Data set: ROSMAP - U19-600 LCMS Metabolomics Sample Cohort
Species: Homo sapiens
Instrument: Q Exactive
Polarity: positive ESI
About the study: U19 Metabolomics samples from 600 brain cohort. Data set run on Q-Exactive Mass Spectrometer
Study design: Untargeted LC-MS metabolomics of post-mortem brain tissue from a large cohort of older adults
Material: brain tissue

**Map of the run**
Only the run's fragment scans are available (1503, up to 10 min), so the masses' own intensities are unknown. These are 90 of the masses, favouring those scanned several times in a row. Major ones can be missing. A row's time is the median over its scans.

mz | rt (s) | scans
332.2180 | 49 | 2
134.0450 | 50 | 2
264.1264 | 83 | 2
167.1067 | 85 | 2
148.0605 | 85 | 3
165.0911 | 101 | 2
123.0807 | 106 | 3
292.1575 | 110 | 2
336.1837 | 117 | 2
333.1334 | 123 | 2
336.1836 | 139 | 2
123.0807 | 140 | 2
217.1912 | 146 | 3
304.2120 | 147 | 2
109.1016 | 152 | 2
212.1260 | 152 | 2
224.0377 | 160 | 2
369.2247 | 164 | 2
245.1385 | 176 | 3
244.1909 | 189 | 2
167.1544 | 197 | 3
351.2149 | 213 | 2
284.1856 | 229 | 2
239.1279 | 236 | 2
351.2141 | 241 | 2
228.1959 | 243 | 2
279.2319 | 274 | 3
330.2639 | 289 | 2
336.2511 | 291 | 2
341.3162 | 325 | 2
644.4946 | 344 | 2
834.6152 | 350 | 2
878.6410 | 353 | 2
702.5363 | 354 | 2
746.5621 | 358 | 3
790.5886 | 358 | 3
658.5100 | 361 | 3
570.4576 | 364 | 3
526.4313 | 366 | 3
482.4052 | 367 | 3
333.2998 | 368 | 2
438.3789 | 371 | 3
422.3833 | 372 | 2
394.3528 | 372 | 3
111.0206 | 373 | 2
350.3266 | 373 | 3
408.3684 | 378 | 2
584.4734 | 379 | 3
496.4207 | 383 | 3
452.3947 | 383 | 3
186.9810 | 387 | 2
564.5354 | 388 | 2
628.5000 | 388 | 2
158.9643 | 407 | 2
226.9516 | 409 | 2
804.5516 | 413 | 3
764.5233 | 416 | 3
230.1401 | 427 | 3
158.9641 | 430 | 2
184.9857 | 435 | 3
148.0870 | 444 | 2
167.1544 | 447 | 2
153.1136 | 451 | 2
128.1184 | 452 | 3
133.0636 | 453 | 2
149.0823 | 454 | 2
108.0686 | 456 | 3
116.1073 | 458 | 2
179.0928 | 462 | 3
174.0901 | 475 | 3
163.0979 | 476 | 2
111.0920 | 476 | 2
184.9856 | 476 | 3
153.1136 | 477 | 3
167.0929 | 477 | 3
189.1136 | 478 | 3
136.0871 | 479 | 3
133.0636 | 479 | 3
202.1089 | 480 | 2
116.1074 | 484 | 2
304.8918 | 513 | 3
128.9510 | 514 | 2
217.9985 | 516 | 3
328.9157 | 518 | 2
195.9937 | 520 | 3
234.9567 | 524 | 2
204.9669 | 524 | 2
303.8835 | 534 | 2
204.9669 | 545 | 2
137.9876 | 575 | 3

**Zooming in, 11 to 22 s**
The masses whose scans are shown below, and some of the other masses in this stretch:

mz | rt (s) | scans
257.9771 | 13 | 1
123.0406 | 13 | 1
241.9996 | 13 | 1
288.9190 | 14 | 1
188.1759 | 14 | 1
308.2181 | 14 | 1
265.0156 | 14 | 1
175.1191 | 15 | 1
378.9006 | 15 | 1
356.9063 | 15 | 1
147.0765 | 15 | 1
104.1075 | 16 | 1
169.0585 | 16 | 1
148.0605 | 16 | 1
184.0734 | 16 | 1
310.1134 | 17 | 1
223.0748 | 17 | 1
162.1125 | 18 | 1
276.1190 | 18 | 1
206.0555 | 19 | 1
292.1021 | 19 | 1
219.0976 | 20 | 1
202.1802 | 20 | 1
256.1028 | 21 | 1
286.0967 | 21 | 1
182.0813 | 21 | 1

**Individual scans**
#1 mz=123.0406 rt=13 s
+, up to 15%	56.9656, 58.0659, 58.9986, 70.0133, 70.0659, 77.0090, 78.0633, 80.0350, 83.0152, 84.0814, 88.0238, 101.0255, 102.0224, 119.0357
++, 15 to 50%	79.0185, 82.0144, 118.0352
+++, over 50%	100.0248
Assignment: Reads as magnesium adduct ion (MgC4H7N2O+). Estimated probability 0.60.

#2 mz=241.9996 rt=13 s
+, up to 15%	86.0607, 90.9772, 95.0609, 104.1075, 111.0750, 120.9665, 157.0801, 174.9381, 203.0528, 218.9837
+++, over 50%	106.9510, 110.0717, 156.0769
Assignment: Likely inorganic or metal-containing ion. This scan alone may not settle the call. Estimated probability 0.78.

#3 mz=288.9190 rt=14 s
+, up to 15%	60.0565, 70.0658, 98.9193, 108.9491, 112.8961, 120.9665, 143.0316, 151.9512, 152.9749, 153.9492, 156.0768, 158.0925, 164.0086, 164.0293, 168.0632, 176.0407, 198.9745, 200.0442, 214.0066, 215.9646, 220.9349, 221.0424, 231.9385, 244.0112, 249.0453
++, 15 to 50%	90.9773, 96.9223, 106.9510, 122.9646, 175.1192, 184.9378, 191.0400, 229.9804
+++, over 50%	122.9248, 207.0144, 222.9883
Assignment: Likely inorganic or metal-containing ion. Estimated probability 0.80.

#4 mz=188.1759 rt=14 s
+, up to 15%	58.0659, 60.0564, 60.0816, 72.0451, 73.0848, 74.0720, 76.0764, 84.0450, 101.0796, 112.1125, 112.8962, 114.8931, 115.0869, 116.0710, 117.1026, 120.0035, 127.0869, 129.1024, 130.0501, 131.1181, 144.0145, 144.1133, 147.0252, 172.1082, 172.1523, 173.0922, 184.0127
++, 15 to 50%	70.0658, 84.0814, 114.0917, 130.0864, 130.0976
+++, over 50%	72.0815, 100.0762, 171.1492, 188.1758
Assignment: Likely N1-Acetylspermidine, CC(=O)NCCCNCCCCN (C9H21N3O, [M+H]+). Estimated probability 0.78.
Ranked candidates for C9H21N3O [M+H]+: N1-Acetylspermidine, CC(=O)NCCCNCCCCN, p=0.78; N8-Acetylspermidine, CC(=O)NCCCCNCCCN, p=0.03; something else, p=0.19
Annotated peaks: 188.1758 = precursor; 171.1492 = C9H19N2O+ (NH3 lost); 131.1181 = C6H15N2O+ from *CNCCCNC(C)=O; 130.0976 = C5H12N3O+ (C4H10 lost); 129.1024 = C6H13N2O+ from *CNCCCNC(C)=O; 117.1026 = C5H13N2O+ from *NCCCNC(C)=O; 114.0917 = C6H12NO+ (C3H10N2 lost); 112.1125 = C7H14N+ (C2H8N2O lost); 100.0762 = C5H10NO+ from *CCCNC(C)=O; 84.0814 = C5H10N+ (C4H12N2O lost); 84.0450 = C4H6NO+; 76.0764 = C3H10NO+ (C6H12N2 lost); 72.0815 = C4H10N+ from *CCCCN; 70.0658 = C4H8N+ (C5H14N2O lost); 60.0816 = C3H10N+ (C6H12N2O lost); 58.0659 = C3H8N+ (C6H14N2O lost)

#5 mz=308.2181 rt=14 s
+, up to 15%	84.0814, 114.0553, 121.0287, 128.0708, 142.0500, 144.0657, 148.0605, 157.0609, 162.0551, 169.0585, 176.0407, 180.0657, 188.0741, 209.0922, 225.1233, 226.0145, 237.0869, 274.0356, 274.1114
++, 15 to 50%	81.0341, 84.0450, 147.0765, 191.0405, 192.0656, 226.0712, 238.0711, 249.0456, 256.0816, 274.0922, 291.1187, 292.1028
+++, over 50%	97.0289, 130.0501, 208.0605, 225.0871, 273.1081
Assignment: Best ion formula, uncertain: C13H30N3O5+. The call may need more than this one scan. Much of the strong signal is not assigned to this ion.

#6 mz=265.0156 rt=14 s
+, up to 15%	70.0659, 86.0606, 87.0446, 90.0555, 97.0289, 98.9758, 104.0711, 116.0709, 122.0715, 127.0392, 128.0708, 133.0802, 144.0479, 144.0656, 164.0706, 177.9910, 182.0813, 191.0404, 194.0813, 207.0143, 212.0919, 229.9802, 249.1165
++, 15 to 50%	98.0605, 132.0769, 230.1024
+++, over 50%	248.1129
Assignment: Fragments with one fitting formula: 97.0289 C5H5O2+.

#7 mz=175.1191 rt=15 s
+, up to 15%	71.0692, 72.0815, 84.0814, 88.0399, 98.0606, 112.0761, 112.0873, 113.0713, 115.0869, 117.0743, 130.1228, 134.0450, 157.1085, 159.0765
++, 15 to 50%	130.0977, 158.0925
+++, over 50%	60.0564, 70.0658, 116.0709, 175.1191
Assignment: The ion is C6H15N4O2+. Estimated probability 1.00. Class: Carboxylic acids and derivatives.
Annotated peaks: 175.1191 = precursor; 158.0925 = C6H12N3O2+ (NH3 lost); 157.1085 = C6H13N4O+ (H2O lost); 130.0977 = C5H12N3O+ (CH3NO lost); 116.0709 = C5H10NO2+ (CH5N3 lost); 115.0869 = C5H11N2O+ (CH4N2O lost); 113.0713 = C5H9N2O+ (CH6N2O lost); 112.0873 = C5H10N3+ (CH5NO2 lost); 72.0815 = C4H10N+ (C2H5N3O2 lost); 70.0658 = C4H8N+ (C2H7N3O2 lost)

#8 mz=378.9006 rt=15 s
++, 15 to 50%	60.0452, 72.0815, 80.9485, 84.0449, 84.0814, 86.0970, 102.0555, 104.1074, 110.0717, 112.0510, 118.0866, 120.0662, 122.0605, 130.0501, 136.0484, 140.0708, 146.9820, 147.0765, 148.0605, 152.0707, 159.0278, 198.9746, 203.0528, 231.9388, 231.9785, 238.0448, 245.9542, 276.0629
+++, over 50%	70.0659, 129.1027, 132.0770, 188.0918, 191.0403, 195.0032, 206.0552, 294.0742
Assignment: Fragments with one fitting formula: 152.0707 C8H10NO2+, 148.0605 C5H10NO4+, 147.0765 C5H11N2O3+, 140.0708 C7H10NO2+, 130.0501 C5H8NO3+, 129.1027 C6H13N2O+, 122.0605 C7H8NO+, 120.0662 C4H10NO3+, 118.0866 C5H12NO2+, 112.0510 C4H6N3O+, 110.0717 C5H8N3+, 104.1074 C5H14NO+, 102.0555 C4H8NO2+, 86.0970 C5H12N+, 84.0814 C5H10N+, 84.0449 C4H6NO+. Possible markers: 110.0717 (histidine immonium), 104.1074 (choline), 86.0970 (leucine or isoleucine immonium).

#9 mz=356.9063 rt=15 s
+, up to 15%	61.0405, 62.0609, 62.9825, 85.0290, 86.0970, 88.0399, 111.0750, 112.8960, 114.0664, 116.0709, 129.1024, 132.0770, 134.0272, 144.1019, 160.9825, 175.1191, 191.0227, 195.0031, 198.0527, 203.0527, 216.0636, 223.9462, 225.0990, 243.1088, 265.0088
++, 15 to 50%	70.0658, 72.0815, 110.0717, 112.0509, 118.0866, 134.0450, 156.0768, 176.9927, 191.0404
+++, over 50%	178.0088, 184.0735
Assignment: Likely inorganic or metal-containing ion. This scan alone may not settle the call. Estimated probability 0.78.

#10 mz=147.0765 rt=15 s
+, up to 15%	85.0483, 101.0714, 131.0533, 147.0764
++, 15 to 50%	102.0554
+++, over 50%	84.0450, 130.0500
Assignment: Putatively Glutamine (C5H10N2O3, [M+H]+): N=C(O)CCC(N)C(=O)O.
Annotated peaks: 147.0764 = precursor; 130.0500 = C5H8NO3+ (NH3 lost); 102.0554 = C4H8NO2+ (CH3NO lost); 101.0714 = C4H9N2O+ (CH2O2 lost); 84.0450 = C4H6NO+ (CH5NO2 lost)

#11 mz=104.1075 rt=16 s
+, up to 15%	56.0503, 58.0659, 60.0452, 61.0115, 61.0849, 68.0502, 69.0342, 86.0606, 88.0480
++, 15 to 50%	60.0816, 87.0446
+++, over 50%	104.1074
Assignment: The ion is C5H14NO+.

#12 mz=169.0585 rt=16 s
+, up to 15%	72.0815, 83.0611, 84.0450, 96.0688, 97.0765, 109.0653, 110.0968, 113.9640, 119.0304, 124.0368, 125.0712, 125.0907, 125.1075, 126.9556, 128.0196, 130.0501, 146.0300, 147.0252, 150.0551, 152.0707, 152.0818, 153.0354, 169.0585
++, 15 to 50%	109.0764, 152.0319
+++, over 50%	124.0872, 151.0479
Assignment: Elutes with scan 10, and together they fit one molecule, C5H10N2O3, as [M+H]+ there and [M+Na]+ here. That would make the ion C5H10N2NaO3+.

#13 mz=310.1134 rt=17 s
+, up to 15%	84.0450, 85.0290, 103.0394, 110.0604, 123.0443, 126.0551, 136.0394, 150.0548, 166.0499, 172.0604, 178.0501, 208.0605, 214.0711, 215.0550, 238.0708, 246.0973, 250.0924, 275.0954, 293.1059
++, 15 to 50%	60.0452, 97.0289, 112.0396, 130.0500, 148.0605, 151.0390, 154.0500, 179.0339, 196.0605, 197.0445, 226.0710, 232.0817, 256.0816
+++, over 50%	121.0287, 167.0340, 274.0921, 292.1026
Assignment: [M+H]+ of N-acetylneuraminate (C11H19NO9); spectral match. CC(=O)NC1C(O)CC(O)(C(=O)O)OC1C(O)C(O)CO Could also be Aceneuramic acid (CC(=O)NC(C(O)CC(=O)C(=O)O)C(O)C(O)C(O)CO).
Annotated peaks: 292.1026 = C11H18NO8+ (H2O lost); 274.0921 = C11H16NO7+ (2 H2O lost); 256.0816 = C11H14NO6+ (3 H2O lost); 250.0924 = C9H16NO7+ (C2H4O2 lost); 238.0708 = C11H12NO5+; 232.0817 = C9H14NO6+ (C2H6O3 lost); 215.0550 = C9H11O6+; 214.0711 = C9H12NO5+; 197.0445 = C9H9O5+; 196.0605 = C9H10NO4+; 179.0339 = C9H7O4+; 178.0501 = C9H8NO3+; 172.0604 = C7H10NO4+ (C4H10O5 lost); 167.0340 = C8H7O4+; 166.0499 = C8H8NO3+; 154.0500 = C7H8NO3+; 151.0390 = C8H7O3+; 150.0548 = C8H8NO2+; 136.0394 = C7H6NO2+; 130.0500 = C5H8NO3+ (C6H12O6 lost); 126.0551 = C6H8NO2+ (C5H12O7 lost); 123.0443 = C7H7O2+; 121.0287 = C7H5O2+; 112.0396 = C5H6NO2+ (C6H14O7 lost); 110.0604 = C6H8NO+; 103.0394 = C4H7O3+; 85.0290 = C4H5O2+; 84.0450 = C4H6NO+; 60.0452 = C2H6NO+

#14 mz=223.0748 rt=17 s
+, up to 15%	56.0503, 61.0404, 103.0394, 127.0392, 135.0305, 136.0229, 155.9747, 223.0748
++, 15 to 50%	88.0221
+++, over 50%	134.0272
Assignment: Likely Cystathionine, NC(CCSCC(N)C(=O)O)C(=O)O (C7H14N2O4S, [M+H]+). Estimated probability 0.82.
Ranked candidates for C7H14N2O4S [M+H]+: Cystathionine, NC(CCSCC(N)C(=O)O)C(=O)O, p=0.82; something else, p=0.18
Annotated peaks: 223.0748 = precursor; 134.0272 = C4H8NO2S+ (C3H7NO2 lost); 103.0394 = C4H7O3+ (C3H8N2OS lost); 88.0221 = C3H6NS+ (C4H9NO4 lost); 56.0503 = C3H6N+ (C4H9NO4S lost)

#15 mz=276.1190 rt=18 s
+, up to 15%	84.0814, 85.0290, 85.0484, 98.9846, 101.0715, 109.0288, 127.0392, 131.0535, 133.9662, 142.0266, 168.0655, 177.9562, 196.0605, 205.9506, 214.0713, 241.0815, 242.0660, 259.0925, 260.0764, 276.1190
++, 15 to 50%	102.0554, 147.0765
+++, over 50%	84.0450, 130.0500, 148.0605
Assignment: The ion is C10H18N3O6+. Estimated probability 1.00.
Annotated peaks: 276.1190 = precursor; 214.0713 = C9H12NO5+ (CH6N2O lost); 168.0655 = C8H10NO3+ (C2H8N2O3 lost); 148.0605 = C5H10NO4+ (C5H8N2O2 lost); 147.0765 = C5H11N2O3+ (C5H7NO3 lost); 130.0500 = C5H8NO3+ (C5H10N2O3 lost); 127.0392 = C6H7O3+ (C4H11N3O3 lost); 109.0288 = C6H5O2+ (C4H13N3O4 lost); 102.0554 = C4H8NO2+ (C6H10N2O4 lost); 101.0715 = C4H9N2O+ (C6H9NO5 lost); 84.0450 = C4H6NO+ (C6H12N2O5 lost)

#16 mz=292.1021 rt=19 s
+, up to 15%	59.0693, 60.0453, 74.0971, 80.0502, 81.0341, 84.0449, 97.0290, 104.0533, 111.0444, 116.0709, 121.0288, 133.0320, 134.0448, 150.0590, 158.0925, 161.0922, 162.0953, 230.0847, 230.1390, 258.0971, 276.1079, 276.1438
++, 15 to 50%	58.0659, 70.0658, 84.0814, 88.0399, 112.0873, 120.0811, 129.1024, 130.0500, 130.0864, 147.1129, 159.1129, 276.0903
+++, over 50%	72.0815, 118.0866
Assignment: The ion is C11H18NO8+. This scan alone may not settle the call. Estimated probability 0.90.
Ranked candidates: N-acetylneuraminate, CC(=O)NC1C(O)CC(O)(C(=O)O)OC1C(O)C(O)CO as [M+H-H2O]+, p=0.23; 5-N-Acetyl-2-deoxy-2,3-didehydro-neuraminic acid, CC(=O)NC1C(O)C=C(C(=O)O)OC1C(O)C(O)CO as [M+H]+, p=0.20; CC(=O)NC1C2CC(O)(OC1C(O)C(O)CO)C(=O)O2 as [M+H]+, p=0.05; CC(=O)NC1C=C(C(=O)O)OC(C(O)C(O)CO)C1O as [M+H]+, p=0.03; N-acetyl-2,7-anhydro-alpha-neuraminic acid, CC(=O)NC1C(O)CC2(C(=O)O)OC(C(O)CO)C1O2 as [M+H]+, p=0.03; something else, p=0.46
Annotated peaks: 134.0448 = C4H8NO4+ (C7H10O4 lost); 130.0864 = C6H12NO2+ (C5H6O6 lost); 130.0500 = C5H8NO3+ (C6H10O5 lost); 121.0288 = C7H5O2+; 120.0811 = C8H10N+ (C3H8O8 lost); 118.0866 = C5H12NO2+ (C6H6O6 lost); 116.0709 = C5H10NO2+ (C6H8O6 lost); 111.0444 = C6H7O2+ (C5H11NO6 lost); 97.0290 = C5H5O2+ (C6H13NO6 lost); 88.0399 = C3H6NO2+; 84.0814 = C5H10N+; 84.0449 = C4H6NO+; 81.0341 = C5H5O+; 80.0502 = C5H6N+; 74.0971 = C4H12N+; 72.0815 = C4H10N+; 70.0658 = C4H8N+; 60.0453 = C2H6NO+; 58.0659 = C3H8N+

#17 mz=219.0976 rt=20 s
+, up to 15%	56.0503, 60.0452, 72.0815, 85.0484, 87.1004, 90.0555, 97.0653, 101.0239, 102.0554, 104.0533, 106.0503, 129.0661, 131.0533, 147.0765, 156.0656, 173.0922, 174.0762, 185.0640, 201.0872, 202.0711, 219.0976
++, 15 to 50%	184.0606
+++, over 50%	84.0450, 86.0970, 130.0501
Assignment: C8H15N2O5+; most likely C8H14N2O5 as [M+H]+. No structure assigned. Estimated probability 0.97.
Ranked candidates for C8H14N2O5 [M+H]+: N-lactoylglutamine, CC(O)C(=O)NC(CCC(N)=O)C(=O)O, p=0.17; CC(NC(=O)CCC(N)C(=O)O)C(=O)O, p=0.07; Alanine glutamate, CC(N)C(=O)NC(CCC(=O)O)C(=O)O, p=0.04; something else, p=0.72
Annotated peaks: 219.0976 = precursor; 184.0606 = C8H10NO4+ (H2O + NH3 lost); 173.0922 = C7H13N2O3+ (CH2O2 lost); 130.0501 = C5H8NO3+ (C3H7NO2 lost); 90.0555 = C3H8NO2+ (C5H7NO3 lost); 86.0970 = C5H12N+ (C3H3NO5 lost); 84.0450 = C4H6NO+ (C4H9NO4 lost); 72.0815 = C4H10N+ (C4H5NO5 lost)

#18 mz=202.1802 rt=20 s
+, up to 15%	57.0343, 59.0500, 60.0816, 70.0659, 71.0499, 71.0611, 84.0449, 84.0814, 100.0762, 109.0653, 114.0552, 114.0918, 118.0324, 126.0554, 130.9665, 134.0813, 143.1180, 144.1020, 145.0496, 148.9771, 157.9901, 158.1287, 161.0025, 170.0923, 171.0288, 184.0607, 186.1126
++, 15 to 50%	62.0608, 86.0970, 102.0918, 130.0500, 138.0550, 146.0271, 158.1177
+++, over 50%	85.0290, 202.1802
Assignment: The ion is C11H24NO2+. Estimated probability 0.92.
Annotated peaks: 202.1802 = precursor; 158.1177 = C8H16NO2+ (C3H8 lost); 144.1020 = C7H14NO2+ (C4H10 lost); 114.0918 = C6H12NO+ (C5H12O lost); 109.0653 = C7H9O+; 102.0918 = C5H12NO+ (C6H12O lost); 100.0762 = C5H10NO+ (C6H14O lost); 86.0970 = C5H12N+ (C6H12O2 lost); 85.0290 = C4H5O2+; 84.0814 = C5H10N+ (C6H14O2 lost); 84.0449 = C4H6NO+; 71.0499 = C4H7O+ (C7H17NO lost); 70.0659 = C4H8N+ (C7H16O2 lost); 62.0608 = C2H8NO+ (C9H16O lost); 60.0816 = C3H10N+ (C8H14O2 lost); 59.0500 = C3H7O+ (C8H17NO lost); 57.0343 = C3H5O+ (C8H19NO lost)

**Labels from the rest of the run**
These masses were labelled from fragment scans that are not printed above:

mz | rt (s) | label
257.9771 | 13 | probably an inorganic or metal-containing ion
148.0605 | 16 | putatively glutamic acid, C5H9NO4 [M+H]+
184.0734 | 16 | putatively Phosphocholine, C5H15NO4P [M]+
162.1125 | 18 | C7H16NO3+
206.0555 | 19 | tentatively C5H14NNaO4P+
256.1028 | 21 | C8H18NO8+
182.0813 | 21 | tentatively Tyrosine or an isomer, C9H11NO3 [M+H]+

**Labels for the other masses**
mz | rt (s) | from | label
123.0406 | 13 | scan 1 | probably a magnesium adduct ion
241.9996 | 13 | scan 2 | probably an inorganic or metal-containing ion
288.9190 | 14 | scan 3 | probably an inorganic or metal-containing ion
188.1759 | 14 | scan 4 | likely N1-Acetylspermidine, C9H21N3O [M+H]+
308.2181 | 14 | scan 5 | tentatively C13H30N3O5+ (the spectrum may be mixed)
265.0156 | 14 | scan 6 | unlabelled
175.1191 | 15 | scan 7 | C6H15N4O2+
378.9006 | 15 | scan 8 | unlabelled
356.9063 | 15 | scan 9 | probably an inorganic or metal-containing ion
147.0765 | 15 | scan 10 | putatively Glutamine, C5H10N2O3 [M+H]+
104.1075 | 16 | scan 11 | probably C5H14NO+
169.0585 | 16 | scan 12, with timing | probably [M+Na]+ of the molecule that gives 147.0765 (putatively Glutamine)
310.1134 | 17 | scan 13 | putatively N-acetylneuraminate or an isomer, C11H19NO9 [M+H]+
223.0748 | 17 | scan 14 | likely Cystathionine, C7H14N2O4S [M+H]+
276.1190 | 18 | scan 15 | C10H18N3O6+
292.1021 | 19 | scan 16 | probably C11H18NO8+
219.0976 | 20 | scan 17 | probably C8H14N2O5 [M+H]+
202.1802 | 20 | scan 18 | C11H24NO2+
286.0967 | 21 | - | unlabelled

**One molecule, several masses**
- At 15 s, 2 masses probably come from one molecule, putatively Glutamine (C5H10N2O3): 147.0765 [M+H]+ and 169.0585 [M+Na]+.